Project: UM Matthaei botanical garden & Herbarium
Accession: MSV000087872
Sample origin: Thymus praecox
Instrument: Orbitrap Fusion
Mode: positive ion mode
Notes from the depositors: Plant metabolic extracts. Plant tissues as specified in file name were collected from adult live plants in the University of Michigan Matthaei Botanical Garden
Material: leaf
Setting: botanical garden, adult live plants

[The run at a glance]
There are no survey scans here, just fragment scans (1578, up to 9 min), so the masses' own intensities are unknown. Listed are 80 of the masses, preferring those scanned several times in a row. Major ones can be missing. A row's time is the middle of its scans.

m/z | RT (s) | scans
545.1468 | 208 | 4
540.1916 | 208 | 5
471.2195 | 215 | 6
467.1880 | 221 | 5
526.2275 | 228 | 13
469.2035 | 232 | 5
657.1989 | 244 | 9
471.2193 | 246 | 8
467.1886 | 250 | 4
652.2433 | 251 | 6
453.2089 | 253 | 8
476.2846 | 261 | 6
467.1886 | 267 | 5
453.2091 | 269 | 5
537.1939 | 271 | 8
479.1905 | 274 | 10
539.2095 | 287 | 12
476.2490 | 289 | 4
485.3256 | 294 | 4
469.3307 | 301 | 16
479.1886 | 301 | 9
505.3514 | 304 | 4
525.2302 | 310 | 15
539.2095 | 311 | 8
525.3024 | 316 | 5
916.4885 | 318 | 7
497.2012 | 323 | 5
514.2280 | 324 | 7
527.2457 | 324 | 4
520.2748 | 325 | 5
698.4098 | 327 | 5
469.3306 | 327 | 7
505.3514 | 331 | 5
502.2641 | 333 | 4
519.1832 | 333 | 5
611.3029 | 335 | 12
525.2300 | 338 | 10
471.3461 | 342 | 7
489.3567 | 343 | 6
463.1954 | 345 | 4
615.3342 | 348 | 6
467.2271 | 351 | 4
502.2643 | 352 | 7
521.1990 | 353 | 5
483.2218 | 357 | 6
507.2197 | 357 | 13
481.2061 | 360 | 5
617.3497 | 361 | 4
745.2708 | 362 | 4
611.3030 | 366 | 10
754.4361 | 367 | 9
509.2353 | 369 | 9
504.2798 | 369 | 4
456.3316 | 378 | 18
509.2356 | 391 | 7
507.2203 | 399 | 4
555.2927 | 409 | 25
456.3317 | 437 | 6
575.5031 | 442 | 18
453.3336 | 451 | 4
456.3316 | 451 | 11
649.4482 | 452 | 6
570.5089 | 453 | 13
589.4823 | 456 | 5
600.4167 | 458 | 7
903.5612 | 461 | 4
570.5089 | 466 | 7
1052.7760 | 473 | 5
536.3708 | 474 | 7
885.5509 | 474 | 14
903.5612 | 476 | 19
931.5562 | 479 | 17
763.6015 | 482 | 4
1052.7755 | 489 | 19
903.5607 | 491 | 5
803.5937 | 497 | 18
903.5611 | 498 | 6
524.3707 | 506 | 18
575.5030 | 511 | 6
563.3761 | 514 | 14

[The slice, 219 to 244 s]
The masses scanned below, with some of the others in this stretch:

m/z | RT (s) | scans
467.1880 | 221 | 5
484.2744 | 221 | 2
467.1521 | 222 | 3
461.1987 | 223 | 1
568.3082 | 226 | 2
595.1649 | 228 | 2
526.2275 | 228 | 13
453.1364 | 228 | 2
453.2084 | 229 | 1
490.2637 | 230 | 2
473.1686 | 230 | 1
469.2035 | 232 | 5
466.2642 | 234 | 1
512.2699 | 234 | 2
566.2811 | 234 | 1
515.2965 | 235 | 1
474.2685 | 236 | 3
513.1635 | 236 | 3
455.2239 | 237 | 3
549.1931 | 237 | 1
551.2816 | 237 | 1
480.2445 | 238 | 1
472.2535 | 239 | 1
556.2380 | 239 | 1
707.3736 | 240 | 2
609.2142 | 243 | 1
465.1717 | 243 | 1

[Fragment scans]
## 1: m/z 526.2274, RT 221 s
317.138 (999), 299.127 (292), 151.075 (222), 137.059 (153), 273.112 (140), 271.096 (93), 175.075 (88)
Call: Assigned product ions: 273.112 C16H17O4+, 151.075 C9H11O2+, 137.059 C8H9O2+. Ion formula C25H36NO11+; adduct and structure open.

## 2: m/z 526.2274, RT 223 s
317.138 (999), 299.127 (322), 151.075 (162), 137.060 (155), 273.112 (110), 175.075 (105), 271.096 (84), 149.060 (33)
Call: Fragments: 273.112 C16H17O4+, 175.075 C11H11O2+, 151.075 C9H11O2+, 137.060 C8H9O2+. Ion formula C25H36NO11+; adduct and structure open.

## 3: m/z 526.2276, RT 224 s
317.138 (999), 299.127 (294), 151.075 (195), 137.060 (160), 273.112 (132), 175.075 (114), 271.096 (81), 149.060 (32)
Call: Peaks explained: 317.138 C18H21O5+, 175.075 C11H11O2+, 151.075 C9H11O2+, 137.060 C8H9O2+. [M+NH4]+ of C25H32O11; a weak lead is 4,7'-Epoxy-3'-methoxy-4',5,9,9'-lignanetetrol 9'-glucoside, COc1cc(C2Oc3c(O)cc(CCCO)cc3C2COC2OC(CO)C(O)C(O)C2O)ccc1O or something close to it. Estimated probability 0.52. Class: 2-arylbenzofuran flavonoids.
Candidates for C25H32O11 [M+NH4]+, with the chance of each: 4,7'-Epoxy-3'-methoxy-4',5,9,9'-lignanetetrol 9'-glucoside, COc1cc(C2Oc3c(O)cc(CCCO)cc3C2COC2OC(CO)C(O)C(O)C2O)ccc1O (28%) | Massonianoside D, COc1cc(C2Oc3c(O)cc(CCCO)cc3C2CO)ccc1OC1OC(CO)C(O)C(O)C1O (4%) | not listed (68%)

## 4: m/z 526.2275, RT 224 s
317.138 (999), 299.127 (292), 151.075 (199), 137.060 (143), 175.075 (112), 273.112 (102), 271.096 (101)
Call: Assigned product ions: 317.138 C18H21O5+, 299.127 C18H19O4+, 151.075 C9H11O2+, 137.060 C8H9O2+. [M+NH4]+ of C25H32O11; a weak lead is 4,7'-Epoxy-3'-methoxy-4',5,9,9'-lignanetetrol 9'-glucoside, COc1cc(C2Oc3c(O)cc(CCCO)cc3C2COC2OC(CO)C(O)C(O)C2O)ccc1O or something close to it. Estimated probability 0.52. Class: 2-arylbenzofuran flavonoids.
Candidates for C25H32O11 [M+NH4]+, with the chance of each: 4,7'-Epoxy-3'-methoxy-4',5,9,9'-lignanetetrol 9'-glucoside, COc1cc(C2Oc3c(O)cc(CCCO)cc3C2COC2OC(CO)C(O)C(O)C2O)ccc1O (28%) | Massonianoside D, COc1cc(C2Oc3c(O)cc(CCCO)cc3C2CO)ccc1OC1OC(CO)C(O)C(O)C1O (4%) | not listed (68%)

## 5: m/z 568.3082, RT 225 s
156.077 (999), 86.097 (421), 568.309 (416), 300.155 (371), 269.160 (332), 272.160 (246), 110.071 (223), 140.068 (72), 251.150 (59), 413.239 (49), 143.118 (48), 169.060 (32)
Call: Fragments: 156.077 C6H10N3O2+, 86.097 C5H12N+. Ion C25H42N7O8+, likely [M+H]+ of C25H41N7O8; structure open. Estimated probability 0.97. Class: Polypeptides.

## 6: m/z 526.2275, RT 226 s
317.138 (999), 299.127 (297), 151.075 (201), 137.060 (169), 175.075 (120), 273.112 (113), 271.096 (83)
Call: Peaks explained: 175.075 C11H11O2+, 151.075 C9H11O2+, 137.060 C8H9O2+. Ion formula C25H36NO11+; adduct and structure open.

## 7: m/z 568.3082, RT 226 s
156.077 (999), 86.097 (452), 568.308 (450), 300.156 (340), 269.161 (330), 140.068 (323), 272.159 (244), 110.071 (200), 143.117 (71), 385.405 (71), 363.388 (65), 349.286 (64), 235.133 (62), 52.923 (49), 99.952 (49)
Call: Assigned product ions: 300.156 C13H22N3O5+, 156.077 C6H10N3O2+, 86.097 C5H12N+. Ion C25H42N7O8+, likely [M+H]+ of C25H41N7O8; structure open. Estimated probability 0.95. Class: Polypeptides.

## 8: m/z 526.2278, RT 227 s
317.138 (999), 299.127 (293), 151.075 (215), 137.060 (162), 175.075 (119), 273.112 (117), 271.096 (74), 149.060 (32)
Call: Assigned product ions: 317.138 C18H21O5+, 299.127 C18H19O4+, 151.075 C9H11O2+. [M+NH4]+ of C25H32O11; a weak lead is 4,7'-Epoxy-3'-methoxy-4',5,9,9'-lignanetetrol 9'-glucoside, COc1cc(C2Oc3c(O)cc(CCCO)cc3C2COC2OC(CO)C(O)C(O)C2O)ccc1O or something close to it. Estimated probability 0.52.
Candidates for C25H32O11 [M+NH4]+, with the chance of each: 4,7'-Epoxy-3'-methoxy-4',5,9,9'-lignanetetrol 9'-glucoside, COc1cc(C2Oc3c(O)cc(CCCO)cc3C2COC2OC(CO)C(O)C(O)C2O)ccc1O (28%) | Massonianoside D, COc1cc(C2Oc3c(O)cc(CCCO)cc3C2CO)ccc1OC1OC(CO)C(O)C(O)C1O (4%) | not listed (68%)

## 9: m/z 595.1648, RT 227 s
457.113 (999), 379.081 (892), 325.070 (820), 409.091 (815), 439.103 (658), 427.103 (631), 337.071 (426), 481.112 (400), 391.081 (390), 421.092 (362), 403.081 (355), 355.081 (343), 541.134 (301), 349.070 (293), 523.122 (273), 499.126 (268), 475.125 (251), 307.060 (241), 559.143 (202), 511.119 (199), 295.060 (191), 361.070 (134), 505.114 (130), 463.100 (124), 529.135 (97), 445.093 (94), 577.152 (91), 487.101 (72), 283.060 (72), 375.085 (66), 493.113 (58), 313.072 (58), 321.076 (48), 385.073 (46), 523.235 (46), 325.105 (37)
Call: C27H30O15, seen as [M+H]+. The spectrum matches Vicenin 2, OC1C(CO)OC(c2c(O)c(C3OC(CO)C(O)C(O)C3O)c3oc(-c4ccc(O)cc4)cc(=O)c3c2O)C(O)C1O (MSI level 2). Class: Phenylpropanoids and polyketides > Flavonoids.

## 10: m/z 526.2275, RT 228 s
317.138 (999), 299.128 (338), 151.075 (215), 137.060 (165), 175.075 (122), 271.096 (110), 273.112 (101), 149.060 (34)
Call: Peaks explained: 317.138 C18H21O5+, 299.128 C18H19O4+, 151.075 C9H11O2+. [M+NH4]+ of C25H32O11; a weak lead is 4,7'-Epoxy-3'-methoxy-4',5,9,9'-lignanetetrol 9'-glucoside, COc1cc(C2Oc3c(O)cc(CCCO)cc3C2COC2OC(CO)C(O)C(O)C2O)ccc1O or something close to it. Estimated probability 0.52.
Candidates for C25H32O11 [M+NH4]+, with the chance of each: 4,7'-Epoxy-3'-methoxy-4',5,9,9'-lignanetetrol 9'-glucoside, COc1cc(C2Oc3c(O)cc(CCCO)cc3C2COC2OC(CO)C(O)C(O)C2O)ccc1O (28%) | Massonianoside D, COc1cc(C2Oc3c(O)cc(CCCO)cc3C2CO)ccc1OC1OC(CO)C(O)C(O)C1O (4%) | not listed (68%)

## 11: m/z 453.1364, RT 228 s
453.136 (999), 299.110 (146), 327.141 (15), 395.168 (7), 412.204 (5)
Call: Best ion formula, uncertain: C19H26NaO11+. Estimated probability 0.81.

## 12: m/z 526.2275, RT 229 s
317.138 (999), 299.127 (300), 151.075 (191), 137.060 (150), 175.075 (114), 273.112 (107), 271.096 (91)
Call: Peaks explained: 317.138 C18H21O5+, 299.127 C18H19O4+, 273.112 C16H17O4+, 175.075 C11H11O2+, 151.075 C9H11O2+, 137.060 C8H9O2+. [M+NH4]+ of C25H32O11; a weak lead is 4,7'-Epoxy-3'-methoxy-4',5,9,9'-lignanetetrol 9'-glucoside, COc1cc(C2Oc3c(O)cc(CCCO)cc3C2COC2OC(CO)C(O)C(O)C2O)ccc1O or something close to it. Estimated probability 0.52. Class: 2-arylbenzofuran flavonoids.
Candidates for C25H32O11 [M+NH4]+, with the chance of each: 4,7'-Epoxy-3'-methoxy-4',5,9,9'-lignanetetrol 9'-glucoside, COc1cc(C2Oc3c(O)cc(CCCO)cc3C2COC2OC(CO)C(O)C(O)C2O)ccc1O (28%) | Massonianoside D, COc1cc(C2Oc3c(O)cc(CCCO)cc3C2CO)ccc1OC1OC(CO)C(O)C(O)C1O (4%) | not listed (68%)

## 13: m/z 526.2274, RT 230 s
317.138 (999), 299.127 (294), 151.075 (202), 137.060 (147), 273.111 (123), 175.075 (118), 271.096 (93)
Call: Fragment formulas: 151.075 C9H11O2+, 137.060 C8H9O2+. Ion formula C25H36NO11+; adduct and structure open.

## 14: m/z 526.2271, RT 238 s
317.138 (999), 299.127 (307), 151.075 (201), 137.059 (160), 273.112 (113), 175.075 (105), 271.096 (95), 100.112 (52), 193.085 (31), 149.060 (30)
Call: Peaks explained: 317.138 C18H21O5+, 151.075 C9H11O2+, 137.059 C8H9O2+. [M+NH4]+ of C25H32O11; a weak lead is 4,7'-Epoxy-3'-methoxy-4',5,9,9'-lignanetetrol 9'-glucoside, COc1cc(C2Oc3c(O)cc(CCCO)cc3C2COC2OC(CO)C(O)C(O)C2O)ccc1O or something close to it. Estimated probability 0.52.
Candidates for C25H32O11 [M+NH4]+, with the chance of each: 4,7'-Epoxy-3'-methoxy-4',5,9,9'-lignanetetrol 9'-glucoside, COc1cc(C2Oc3c(O)cc(CCCO)cc3C2COC2OC(CO)C(O)C(O)C2O)ccc1O (28%) | Massonianoside D, COc1cc(C2Oc3c(O)cc(CCCO)cc3C2CO)ccc1OC1OC(CO)C(O)C(O)C1O (4%) | not listed (68%)

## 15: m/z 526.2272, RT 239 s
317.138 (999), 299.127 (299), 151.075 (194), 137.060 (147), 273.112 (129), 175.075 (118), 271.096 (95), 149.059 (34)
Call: Assigned ions: 151.075 C9H11O2+, 137.060 C8H9O2+. Ion formula C25H36NO11+; adduct and structure open.

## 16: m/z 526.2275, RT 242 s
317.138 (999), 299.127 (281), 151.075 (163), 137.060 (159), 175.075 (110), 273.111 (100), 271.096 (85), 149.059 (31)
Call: Peaks explained: 271.096 C16H15O4+, 175.075 C11H11O2+, 151.075 C9H11O2+, 137.060 C8H9O2+. Ion formula C25H36NO11+; adduct and structure open.

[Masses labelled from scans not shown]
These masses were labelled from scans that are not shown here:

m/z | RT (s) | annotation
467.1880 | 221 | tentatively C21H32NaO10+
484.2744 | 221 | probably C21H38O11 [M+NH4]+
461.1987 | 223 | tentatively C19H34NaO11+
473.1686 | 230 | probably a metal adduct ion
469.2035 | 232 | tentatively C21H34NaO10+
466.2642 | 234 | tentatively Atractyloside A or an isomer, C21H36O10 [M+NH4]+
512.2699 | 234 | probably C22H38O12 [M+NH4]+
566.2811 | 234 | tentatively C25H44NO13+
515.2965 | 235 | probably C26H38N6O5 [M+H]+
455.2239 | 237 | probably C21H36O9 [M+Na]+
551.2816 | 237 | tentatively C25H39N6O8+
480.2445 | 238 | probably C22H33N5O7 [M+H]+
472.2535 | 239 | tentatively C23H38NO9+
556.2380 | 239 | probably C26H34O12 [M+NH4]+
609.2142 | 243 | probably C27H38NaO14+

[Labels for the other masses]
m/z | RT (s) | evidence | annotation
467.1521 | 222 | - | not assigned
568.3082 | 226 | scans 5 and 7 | probably C25H41N7O8 [M+H]+
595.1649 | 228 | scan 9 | putatively Vicenin 2, C27H30O15 [M+H]+
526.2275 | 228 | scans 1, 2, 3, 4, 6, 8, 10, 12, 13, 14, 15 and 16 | tentatively 4,7'-Epoxy-3'-methoxy-4',5,9,9'-lignanetetrol 9'-glucoside or an isomer, C25H32O11 [M+NH4]+
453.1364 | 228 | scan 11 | tentatively C19H26NaO11+
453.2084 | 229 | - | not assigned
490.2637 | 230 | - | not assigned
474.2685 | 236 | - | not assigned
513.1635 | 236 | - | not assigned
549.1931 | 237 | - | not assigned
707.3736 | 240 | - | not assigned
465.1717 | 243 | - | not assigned